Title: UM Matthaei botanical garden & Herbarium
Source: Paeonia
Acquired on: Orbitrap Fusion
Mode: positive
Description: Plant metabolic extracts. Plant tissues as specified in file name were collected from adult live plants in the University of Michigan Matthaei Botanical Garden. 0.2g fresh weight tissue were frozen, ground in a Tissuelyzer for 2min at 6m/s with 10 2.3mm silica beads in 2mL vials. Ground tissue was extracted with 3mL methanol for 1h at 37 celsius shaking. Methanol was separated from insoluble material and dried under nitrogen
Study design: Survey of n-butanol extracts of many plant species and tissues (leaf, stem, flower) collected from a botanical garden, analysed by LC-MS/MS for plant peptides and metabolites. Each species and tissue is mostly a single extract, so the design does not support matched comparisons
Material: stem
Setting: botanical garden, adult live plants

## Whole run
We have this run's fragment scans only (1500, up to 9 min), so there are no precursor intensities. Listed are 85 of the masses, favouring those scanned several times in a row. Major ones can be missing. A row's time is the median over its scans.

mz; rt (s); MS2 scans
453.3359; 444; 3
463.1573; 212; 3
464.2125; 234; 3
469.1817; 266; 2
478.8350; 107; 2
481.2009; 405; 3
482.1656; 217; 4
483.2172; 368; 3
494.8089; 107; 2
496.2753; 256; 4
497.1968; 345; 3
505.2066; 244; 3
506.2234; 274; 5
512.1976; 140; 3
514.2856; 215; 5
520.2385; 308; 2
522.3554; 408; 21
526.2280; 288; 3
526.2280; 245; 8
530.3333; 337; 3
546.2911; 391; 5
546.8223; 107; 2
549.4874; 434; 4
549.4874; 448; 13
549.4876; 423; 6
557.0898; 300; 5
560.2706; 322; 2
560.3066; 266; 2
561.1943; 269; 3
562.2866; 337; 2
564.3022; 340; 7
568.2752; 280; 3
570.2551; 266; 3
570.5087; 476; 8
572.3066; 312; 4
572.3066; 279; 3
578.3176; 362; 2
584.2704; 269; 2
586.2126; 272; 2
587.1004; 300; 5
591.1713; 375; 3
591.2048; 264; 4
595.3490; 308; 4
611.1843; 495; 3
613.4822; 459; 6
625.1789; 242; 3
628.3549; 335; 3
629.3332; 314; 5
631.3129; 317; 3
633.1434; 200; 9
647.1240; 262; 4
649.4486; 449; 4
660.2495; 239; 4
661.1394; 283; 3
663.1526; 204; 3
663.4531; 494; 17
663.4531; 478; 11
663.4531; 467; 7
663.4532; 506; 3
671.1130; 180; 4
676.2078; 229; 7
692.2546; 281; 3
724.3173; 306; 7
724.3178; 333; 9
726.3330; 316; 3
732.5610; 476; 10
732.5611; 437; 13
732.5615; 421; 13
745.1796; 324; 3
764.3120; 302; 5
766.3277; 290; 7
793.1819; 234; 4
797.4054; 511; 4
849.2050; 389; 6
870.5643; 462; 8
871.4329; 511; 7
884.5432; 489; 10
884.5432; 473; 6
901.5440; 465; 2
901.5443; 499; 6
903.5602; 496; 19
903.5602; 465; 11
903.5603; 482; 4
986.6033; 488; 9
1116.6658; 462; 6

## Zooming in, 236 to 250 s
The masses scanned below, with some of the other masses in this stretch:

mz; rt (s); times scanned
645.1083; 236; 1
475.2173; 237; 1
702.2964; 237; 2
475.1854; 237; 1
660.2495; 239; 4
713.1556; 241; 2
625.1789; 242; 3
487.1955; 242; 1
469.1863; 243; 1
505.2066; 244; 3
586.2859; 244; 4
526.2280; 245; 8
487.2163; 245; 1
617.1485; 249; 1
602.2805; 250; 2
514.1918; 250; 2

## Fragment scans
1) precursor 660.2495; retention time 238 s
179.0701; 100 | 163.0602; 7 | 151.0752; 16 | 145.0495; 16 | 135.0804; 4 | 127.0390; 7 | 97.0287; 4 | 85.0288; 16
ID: Ion C29H42NO16+, likely [M+NH4]+ of C29H38O16; structure open. (p = 0.99).
Peaks:
- 179.0701 = C10H11O3+
- 163.0602 = C6H11O5+
- 151.0752 = C9H11O2+
- 145.0495 = C6H9O4+
- 127.0390 = C6H7O3+
- 85.0288 = C4H5O2+
Possible structures for C29H38O16 [M+NH4]+ (probability):
- 13% CC12CC3(O)OC(O1)C1(COC(=O)c4ccccc4)C3CC21OC1OC(COC2OC(CO)C(O)C(O)C2O)C(O)C(O)C1O
- 6% CC12CC(O)C3CC1(OC1OC(COC4OC(CO)C(O)C(O)C4O)C(O)C(O)C1O)C3(COC(=O)c1ccccc1)C(=O)O2
- 81% not listed

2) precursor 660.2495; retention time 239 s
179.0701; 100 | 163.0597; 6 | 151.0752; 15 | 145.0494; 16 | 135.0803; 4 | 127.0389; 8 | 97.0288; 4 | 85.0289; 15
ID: Ion C29H42NO16+, likely [M+NH4]+ of C29H38O16; structure open. (p = 0.99).
Peaks:
- 179.0701 = C10H11O3+
- 163.0597 = C6H11O5+
- 151.0752 = C9H11O2+
- 145.0494 = C6H9O4+
- 127.0389 = C6H7O3+
- 85.0289 = C4H5O2+
Possible structures for C29H38O16 [M+NH4]+ (probability):
- 13% CC12CC3(O)OC(O1)C1(COC(=O)c4ccccc4)C3CC21OC1OC(COC2OC(CO)C(O)C(O)C2O)C(O)C(O)C1O
- 6% CC12CC(O)C3CC1(OC1OC(COC4OC(CO)C(O)C(O)C4O)C(O)C(O)C1O)C3(COC(=O)c1ccccc1)C(=O)O2
- 81% not listed

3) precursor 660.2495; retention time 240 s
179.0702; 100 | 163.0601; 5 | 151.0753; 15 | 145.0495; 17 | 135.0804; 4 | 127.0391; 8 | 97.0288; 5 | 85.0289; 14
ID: Ion C29H42NO16+, likely [M+NH4]+ of C29H38O16; structure open. (p = 0.99).
Peaks:
- 179.0702 = C10H11O3+
- 163.0601 = C6H11O5+
- 151.0753 = C9H11O2+
- 145.0495 = C6H9O4+
- 135.0804 = C9H11O+
- 127.0391 = C6H7O3+
- 97.0288 = C5H5O2+
- 85.0289 = C4H5O2+
Possible structures for C29H38O16 [M+NH4]+ (probability):
- 13% CC12CC3(O)OC(O1)C1(COC(=O)c4ccccc4)C3CC21OC1OC(COC2OC(CO)C(O)C(O)C2O)C(O)C(O)C1O
- 6% CC12CC(O)C3CC1(OC1OC(COC4OC(CO)C(O)C(O)C4O)C(O)C(O)C1O)C3(COC(=O)c1ccccc1)C(=O)O2
- 81% not listed

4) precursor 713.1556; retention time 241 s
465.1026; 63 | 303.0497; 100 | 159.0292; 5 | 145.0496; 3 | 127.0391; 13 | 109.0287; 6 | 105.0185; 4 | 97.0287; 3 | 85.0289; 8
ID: Ion C30H33O20+, likely [M+H]+ of C30H32O20; structure open. (p = 0.99). Class: Flavonoids.
Peaks:
- 465.1026 = C21H21O12+
- 303.0497 = C15H11O7+
- 159.0292 = C6H7O5+
- 127.0391 = C6H7O3+
- 109.0287 = C6H5O2+
- 85.0289 = C4H5O2+
Possible structures for C30H32O20 [M+H]+ (probability):
- 13% O=C(O)CC(=O)OCC1OC(Oc2c(-c3ccc(OC4OC(CO)C(O)C(O)C4O)c(O)c3)oc3cc(O)cc(O)c3c2=O)C(O)C(O)C1O
- 11% O=C(O)CC(=O)OCC1OC(OCC2OC(Oc3c(-c4ccc(O)c(O)c4)oc4cc(O)cc(O)c4c3=O)C(O)C(O)C2O)C(O)C(O)C1O (in silico)
- 3% O=C(O)CC(=O)OCC1OC(Oc2c(-c3ccc(O)c(OC4OC(CO)C(O)C(O)C4O)c3)oc3cc(O)cc(O)c3c2=O)C(O)C(O)C1O (in silico)
- 73% not listed

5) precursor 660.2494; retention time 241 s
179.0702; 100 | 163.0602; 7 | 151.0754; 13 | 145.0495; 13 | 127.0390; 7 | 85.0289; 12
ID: Ion C29H42NO16+, likely [M+NH4]+ of C29H38O16; structure open. (p = 0.99).
Peaks:
- 179.0702 = C10H11O3+
- 163.0602 = C6H11O5+
- 151.0754 = C9H11O2+
- 145.0495 = C6H9O4+
- 127.0390 = C6H7O3+
- 85.0289 = C4H5O2+
Possible structures for C29H38O16 [M+NH4]+ (probability):
- 13% CC12CC3(O)OC(O1)C1(COC(=O)c4ccccc4)C3CC21OC1OC(COC2OC(CO)C(O)C(O)C2O)C(O)C(O)C1O
- 6% CC12CC(O)C3CC1(OC1OC(COC4OC(CO)C(O)C(O)C4O)C(O)C(O)C1O)C3(COC(=O)c1ccccc1)C(=O)O2
- 81% not listed

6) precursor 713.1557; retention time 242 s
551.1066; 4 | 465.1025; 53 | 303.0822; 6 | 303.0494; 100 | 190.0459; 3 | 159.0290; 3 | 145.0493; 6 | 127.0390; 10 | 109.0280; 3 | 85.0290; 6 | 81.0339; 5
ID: Ion C30H33O20+, likely [M+H]+ of C30H32O20; structure open. (p = 0.97).
Peaks:
- 551.1066 = C24H23O15+
- 465.1025 = C21H21O12+
- 303.0494 = C15H11O7+
- 145.0493 = C6H9O4+
- 127.0390 = C6H7O3+
- 85.0290 = C4H5O2+
- 81.0339 = C5H5O+
Possible structures for C30H32O20 [M+H]+ (probability):
- 13% O=C(O)CC(=O)OCC1OC(Oc2c(-c3ccc(OC4OC(CO)C(O)C(O)C4O)c(O)c3)oc3cc(O)cc(O)c3c2=O)C(O)C(O)C1O
- 11% O=C(O)CC(=O)OCC1OC(OCC2OC(Oc3c(-c4ccc(O)c(O)c4)oc4cc(O)cc(O)c4c3=O)C(O)C(O)C2O)C(O)C(O)C1O (in silico)
- 3% O=C(O)CC(=O)OCC1OC(Oc2c(-c3ccc(O)c(OC4OC(CO)C(O)C(O)C4O)c3)oc3cc(O)cc(O)c3c2=O)C(O)C(O)C1O (in silico)
- 73% not listed

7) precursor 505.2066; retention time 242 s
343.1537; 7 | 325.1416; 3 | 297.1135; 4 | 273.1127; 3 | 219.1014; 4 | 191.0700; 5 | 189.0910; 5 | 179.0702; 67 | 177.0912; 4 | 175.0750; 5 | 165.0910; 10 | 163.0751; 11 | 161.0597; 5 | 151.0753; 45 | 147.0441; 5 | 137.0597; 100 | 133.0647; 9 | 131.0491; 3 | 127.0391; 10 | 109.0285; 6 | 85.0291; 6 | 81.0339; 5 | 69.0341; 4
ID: The ion is C26H33O10+. (p = 0.98).
Peaks:
- 343.1537 = C20H23O5+
- 297.1135 = C18H17O4+
- 219.1014 = C13H15O3+
- 191.0700 = C11H11O3+
- 189.0910 = C12H13O2+
- 179.0702 = C10H11O3+
- 175.0750 = C11H11O2+
- 165.0910 = C10H13O2+
- 163.0751 = C10H11O2+
- 161.0597 = C10H9O2+
- 151.0753 = C9H11O2+
- 147.0441 = C9H7O2+
- 137.0597 = C8H9O2+
- 133.0647 = C9H9O+
- 127.0391 = C6H7O3+
- 109.0285 = C6H5O2+
- 85.0291 = C4H5O2+
- 81.0339 = C5H5O+

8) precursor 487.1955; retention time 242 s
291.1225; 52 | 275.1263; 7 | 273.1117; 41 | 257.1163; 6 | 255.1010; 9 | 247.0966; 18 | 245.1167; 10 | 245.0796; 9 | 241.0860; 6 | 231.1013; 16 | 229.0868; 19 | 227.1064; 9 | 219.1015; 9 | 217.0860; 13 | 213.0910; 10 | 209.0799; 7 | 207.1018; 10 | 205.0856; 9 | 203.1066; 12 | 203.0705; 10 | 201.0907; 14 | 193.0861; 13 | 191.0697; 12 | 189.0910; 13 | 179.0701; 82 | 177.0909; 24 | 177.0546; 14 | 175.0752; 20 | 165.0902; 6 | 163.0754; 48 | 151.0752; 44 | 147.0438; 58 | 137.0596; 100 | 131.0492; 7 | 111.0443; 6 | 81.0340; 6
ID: Ion formula probably C26H31O9+. (p = 0.78).
Peaks:
- 291.1225 = C16H19O5+
- 273.1117 = C16H17O4+
- 257.1163 = C16H17O3+
- 255.1010 = C16H15O3+
- 247.0966 = C14H15O4+
- 245.1167 = C15H17O3+
- 241.0860 = C15H13O3+
- 231.1013 = C14H15O3+
- 229.0868 = C14H13O3+
- 227.1064 = C15H15O2+
- 219.1015 = C13H15O3+
- 217.0860 = C13H13O3+
- 213.0910 = C14H13O2+
- 209.0799 = C11H13O4+
- 207.1018 = C12H15O3+
- 205.0856 = C12H13O3+
- 203.1066 = C13H15O2+
- 203.0705 = C12H11O3+
- 201.0907 = C13H13O2+
- 193.0861 = C11H13O3+
- 191.0697 = C11H11O3+
- 189.0910 = C12H13O2+
- 179.0701 = C10H11O3+
- 177.0909 = C11H13O2+
- 177.0546 = C10H9O3+
- 175.0752 = C11H11O2+
- 165.0902 = C10H13O2+
- 163.0754 = C10H11O2+
- 151.0752 = C9H11O2+
- 147.0438 = C9H7O2+
- 137.0596 = C8H9O2+
- 131.0492 = C9H7O+
- 111.0443 = C6H7O2+
- 81.0340 = C5H5O+

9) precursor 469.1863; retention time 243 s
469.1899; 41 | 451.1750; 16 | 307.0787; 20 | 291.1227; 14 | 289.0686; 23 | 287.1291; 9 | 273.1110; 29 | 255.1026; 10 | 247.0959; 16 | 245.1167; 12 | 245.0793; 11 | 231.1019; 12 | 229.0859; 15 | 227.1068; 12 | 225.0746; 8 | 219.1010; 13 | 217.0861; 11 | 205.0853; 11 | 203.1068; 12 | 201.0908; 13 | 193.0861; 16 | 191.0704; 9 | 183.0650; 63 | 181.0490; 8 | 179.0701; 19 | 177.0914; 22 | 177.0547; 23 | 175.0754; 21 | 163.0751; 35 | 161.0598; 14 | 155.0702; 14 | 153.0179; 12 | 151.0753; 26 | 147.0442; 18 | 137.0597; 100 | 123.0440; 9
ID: Ion formula probably C26H29O8+. (p = 0.59).
Peaks:
- 469.1899 = C26H29O8+ precursor
- 451.1750 = C26H27O7+ (H2O lost)
- 291.1227 = C16H19O5+
- 287.1291 = C17H19O4+
- 273.1110 = C16H17O4+
- 255.1026 = C16H15O3+
- 247.0959 = C14H15O4+
- 245.1167 = C15H17O3+
- 231.1019 = C14H15O3+
- 229.0859 = C14H13O3+
- 227.1068 = C15H15O2+
- 219.1010 = C13H15O3+
- 217.0861 = C13H13O3+
- 205.0853 = C12H13O3+
- 203.1068 = C13H15O2+
- 201.0908 = C13H13O2+
- 193.0861 = C11H13O3+
- 191.0704 = C11H11O3+
- 183.0650 = C9H11O4+
- 181.0490 = C9H9O4+
- 179.0701 = C10H11O3+
- 177.0914 = C11H13O2+
- 177.0547 = C10H9O3+
- 175.0754 = C11H11O2+
- 163.0751 = C10H11O2+
- 161.0598 = C10H9O2+
- 155.0702 = C8H11O3+
- 153.0179 = C7H5O4+
- 151.0753 = C9H11O2+
- 147.0442 = C9H7O2+
- 137.0597 = C8H9O2+
- 123.0440 = C7H7O2+

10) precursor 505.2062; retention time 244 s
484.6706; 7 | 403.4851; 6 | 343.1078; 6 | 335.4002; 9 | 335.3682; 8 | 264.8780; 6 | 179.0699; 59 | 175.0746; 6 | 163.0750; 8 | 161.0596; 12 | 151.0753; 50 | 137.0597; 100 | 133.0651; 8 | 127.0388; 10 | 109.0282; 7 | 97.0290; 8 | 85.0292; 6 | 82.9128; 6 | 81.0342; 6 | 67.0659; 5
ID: The ion is C26H33O10+. (p = 0.98).
Peaks:
- 179.0699 = C10H11O3+
- 175.0746 = C11H11O2+
- 163.0750 = C10H11O2+
- 161.0596 = C10H9O2+
- 151.0753 = C9H11O2+
- 137.0597 = C8H9O2+
- 133.0651 = C9H9O+
- 127.0388 = C6H7O3+
- 109.0282 = C6H5O2+
- 97.0290 = C5H5O2+
- 85.0292 = C4H5O2+
- 81.0342 = C5H5O+

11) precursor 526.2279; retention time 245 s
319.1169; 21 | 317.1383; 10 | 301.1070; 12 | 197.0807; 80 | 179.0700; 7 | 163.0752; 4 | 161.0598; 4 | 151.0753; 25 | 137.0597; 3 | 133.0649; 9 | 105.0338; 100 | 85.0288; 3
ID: Ion C25H36NO11+, likely [M+NH4]+ of C25H32O11; structure open. (p = 0.96). Class: Prenol lipids.
Peaks:
- 319.1169 = C17H19O6+
- 317.1383 = C18H21O5+
- 301.1070 = C17H17O5+
- 197.0807 = C10H13O4+
- 179.0700 = C10H11O3+
- 161.0598 = C10H9O2+
- 151.0753 = C9H11O2+
- 133.0649 = C9H9O+
- 105.0338 = C7H5O+
Possible structures for C25H32O11 [M+NH4]+ (probability):
- 26% CCOC12CC3(C)OC(O1)C1(COC(=O)c4ccccc4)C2CC31OC1OC(CO)C(O)C(O)C1O
- 74% not listed

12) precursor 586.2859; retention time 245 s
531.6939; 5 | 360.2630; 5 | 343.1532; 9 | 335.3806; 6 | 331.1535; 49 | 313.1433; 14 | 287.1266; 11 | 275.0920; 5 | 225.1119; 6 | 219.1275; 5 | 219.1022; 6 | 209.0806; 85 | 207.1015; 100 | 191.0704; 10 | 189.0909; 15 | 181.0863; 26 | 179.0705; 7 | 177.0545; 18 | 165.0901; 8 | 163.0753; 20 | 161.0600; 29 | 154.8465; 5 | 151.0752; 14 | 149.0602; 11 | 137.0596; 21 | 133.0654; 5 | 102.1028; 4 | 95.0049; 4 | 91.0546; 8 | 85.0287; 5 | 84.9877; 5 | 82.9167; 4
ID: Ion C28H44NO12+, likely [M+NH4]+ of C28H40O12; structure open. (p = 0.92).
Peaks:
- 331.1535 = C19H23O5+
- 313.1433 = C19H21O4+
- 287.1266 = C17H19O4+
- 275.0920 = C15H15O5+
- 225.1119 = C12H17O4+
- 219.1022 = C13H15O3+
- 209.0806 = C11H13O4+
- 207.1015 = C12H15O3+
- 191.0704 = C11H11O3+
- 189.0909 = C12H13O2+
- 181.0863 = C10H13O3+
- 179.0705 = C10H11O3+
- 177.0545 = C10H9O3+
- 163.0753 = C10H11O2+
- 161.0600 = C10H9O2+
- 151.0752 = C9H11O2+
- 149.0602 = C9H9O2+
- 137.0596 = C8H9O2+
- 133.0654 = C9H9O+
- 91.0546 = C7H7+
- 85.0287 = C4H5O2+

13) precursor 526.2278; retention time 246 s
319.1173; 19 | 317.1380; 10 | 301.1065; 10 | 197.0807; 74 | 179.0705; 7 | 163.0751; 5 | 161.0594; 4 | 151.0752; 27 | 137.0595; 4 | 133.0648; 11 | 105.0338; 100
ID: Ion C25H36NO11+, likely [M+NH4]+ of C25H32O11; structure open. (p = 0.96). Class: Prenol lipids.
Peaks:
- 319.1173 = C17H19O6+
- 317.1380 = C18H21O5+
- 301.1065 = C17H17O5+
- 197.0807 = C10H13O4+
- 179.0705 = C10H11O3+
- 163.0751 = C10H11O2+
- 161.0594 = C10H9O2+
- 151.0752 = C9H11O2+
- 137.0595 = C8H9O2+
- 133.0648 = C9H9O+
- 105.0338 = C7H5O+
Possible structures for C25H32O11 [M+NH4]+ (probability):
- 26% CCOC12CC3(C)OC(O1)C1(COC(=O)c4ccccc4)C2CC31OC1OC(CO)C(O)C(O)C1O
- 74% not listed

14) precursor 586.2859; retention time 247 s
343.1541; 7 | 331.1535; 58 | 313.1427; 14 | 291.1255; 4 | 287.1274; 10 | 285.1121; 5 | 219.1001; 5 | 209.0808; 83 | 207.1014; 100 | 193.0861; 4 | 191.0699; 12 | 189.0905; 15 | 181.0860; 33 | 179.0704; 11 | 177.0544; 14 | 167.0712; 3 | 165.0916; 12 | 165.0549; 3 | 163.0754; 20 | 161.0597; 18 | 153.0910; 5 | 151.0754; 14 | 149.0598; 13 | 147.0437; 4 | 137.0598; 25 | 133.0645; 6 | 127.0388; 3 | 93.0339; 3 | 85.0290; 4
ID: Ion C28H44NO12+, likely [M+NH4]+ of C28H40O12; structure open. (p = 0.94).
Peaks:
- 331.1535 = C19H23O5+
- 313.1427 = C19H21O4+
- 287.1274 = C17H19O4+
- 285.1121 = C17H17O4+
- 209.0808 = C11H13O4+
- 207.1014 = C12H15O3+
- 191.0699 = C11H11O3+
- 189.0905 = C12H13O2+
- 181.0860 = C10H13O3+
- 179.0704 = C10H11O3+
- 177.0544 = C10H9O3+
- 165.0916 = C10H13O2+
- 163.0754 = C10H11O2+
- 161.0597 = C10H9O2+
- 153.0910 = C9H13O2+
- 151.0754 = C9H11O2+
- 149.0598 = C9H9O2+
- 147.0437 = C9H7O2+
- 137.0598 = C8H9O2+
- 133.0645 = C9H9O+

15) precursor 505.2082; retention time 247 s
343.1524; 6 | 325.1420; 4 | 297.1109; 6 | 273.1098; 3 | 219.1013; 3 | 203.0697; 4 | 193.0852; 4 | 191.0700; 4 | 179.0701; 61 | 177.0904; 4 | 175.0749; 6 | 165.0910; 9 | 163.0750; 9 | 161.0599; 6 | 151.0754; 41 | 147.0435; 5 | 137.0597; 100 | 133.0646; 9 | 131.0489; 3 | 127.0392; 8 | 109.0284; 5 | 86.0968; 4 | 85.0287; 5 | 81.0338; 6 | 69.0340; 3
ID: The ion is C26H33O10+. (p = 0.98).
Peaks:
- 297.1109 = C18H17O4+
- 179.0701 = C10H11O3+
- 177.0904 = C11H13O2+
- 175.0749 = C11H11O2+
- 165.0910 = C10H13O2+
- 163.0750 = C10H11O2+
- 161.0599 = C10H9O2+
- 151.0754 = C9H11O2+
- 147.0435 = C9H7O2+
- 137.0597 = C8H9O2+
- 133.0646 = C9H9O+
- 127.0392 = C6H7O3+
- 109.0284 = C6H5O2+
- 85.0287 = C4H5O2+
- 81.0338 = C5H5O+

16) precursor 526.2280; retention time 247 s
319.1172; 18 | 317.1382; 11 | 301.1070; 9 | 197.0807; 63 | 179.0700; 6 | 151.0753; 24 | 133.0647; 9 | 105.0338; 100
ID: Ion C25H36NO11+, likely [M+NH4]+ of C25H32O11; structure open. (p = 0.96). Class: Prenol lipids.
Peaks:
- 319.1172 = C17H19O6+
- 317.1382 = C18H21O5+
- 301.1070 = C17H17O5+
- 197.0807 = C10H13O4+
- 179.0700 = C10H11O3+
- 151.0753 = C9H11O2+
- 133.0647 = C9H9O+
- 105.0338 = C7H5O+
Possible structures for C25H32O11 [M+NH4]+ (probability):
- 26% CCOC12CC3(C)OC(O1)C1(COC(=O)c4ccccc4)C2CC31OC1OC(CO)C(O)C(O)C1O
- 74% not listed

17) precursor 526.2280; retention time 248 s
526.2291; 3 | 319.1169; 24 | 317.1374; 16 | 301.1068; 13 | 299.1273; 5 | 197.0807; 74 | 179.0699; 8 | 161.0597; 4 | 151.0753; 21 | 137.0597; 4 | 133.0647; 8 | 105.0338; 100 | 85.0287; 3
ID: Ion C25H36NO11+, likely [M+NH4]+ of C25H32O11; structure open. (p = 0.96). Class: Prenol lipids.
Peaks:
- 526.2291 = C25H36NO11+ precursor
- 319.1169 = C17H19O6+
- 317.1374 = C18H21O5+
- 301.1068 = C17H17O5+
- 299.1273 = C18H19O4+
- 197.0807 = C10H13O4+
- 179.0699 = C10H11O3+
- 151.0753 = C9H11O2+
- 137.0597 = C8H9O2+
- 133.0647 = C9H9O+
- 105.0338 = C7H5O+
Possible structures for C25H32O11 [M+NH4]+ (probability):
- 26% CCOC12CC3(C)OC(O1)C1(COC(=O)c4ccccc4)C2CC31OC1OC(CO)C(O)C(O)C1O
- 74% not listed

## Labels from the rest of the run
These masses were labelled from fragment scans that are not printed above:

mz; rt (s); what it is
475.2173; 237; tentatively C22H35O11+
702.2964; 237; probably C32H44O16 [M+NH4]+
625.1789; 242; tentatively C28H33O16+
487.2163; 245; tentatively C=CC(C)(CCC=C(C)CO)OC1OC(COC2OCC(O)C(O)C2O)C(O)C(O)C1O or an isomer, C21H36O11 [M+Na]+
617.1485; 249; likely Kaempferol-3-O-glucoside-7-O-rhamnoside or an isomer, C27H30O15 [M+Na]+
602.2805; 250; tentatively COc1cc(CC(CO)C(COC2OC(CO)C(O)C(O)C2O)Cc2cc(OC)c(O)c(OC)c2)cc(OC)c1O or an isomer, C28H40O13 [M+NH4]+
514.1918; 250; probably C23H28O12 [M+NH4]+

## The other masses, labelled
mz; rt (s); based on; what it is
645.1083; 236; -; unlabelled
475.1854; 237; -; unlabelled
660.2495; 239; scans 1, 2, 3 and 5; probably C29H38O16 [M+NH4]+
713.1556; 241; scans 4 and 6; probably C30H32O20 [M+H]+
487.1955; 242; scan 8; tentatively C26H31O9+
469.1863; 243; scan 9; tentatively C26H29O8+
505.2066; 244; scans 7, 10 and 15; C26H33O10+
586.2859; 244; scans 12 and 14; probably C28H40O12 [M+NH4]+
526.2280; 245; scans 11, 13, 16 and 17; probably C25H32O11 [M+NH4]+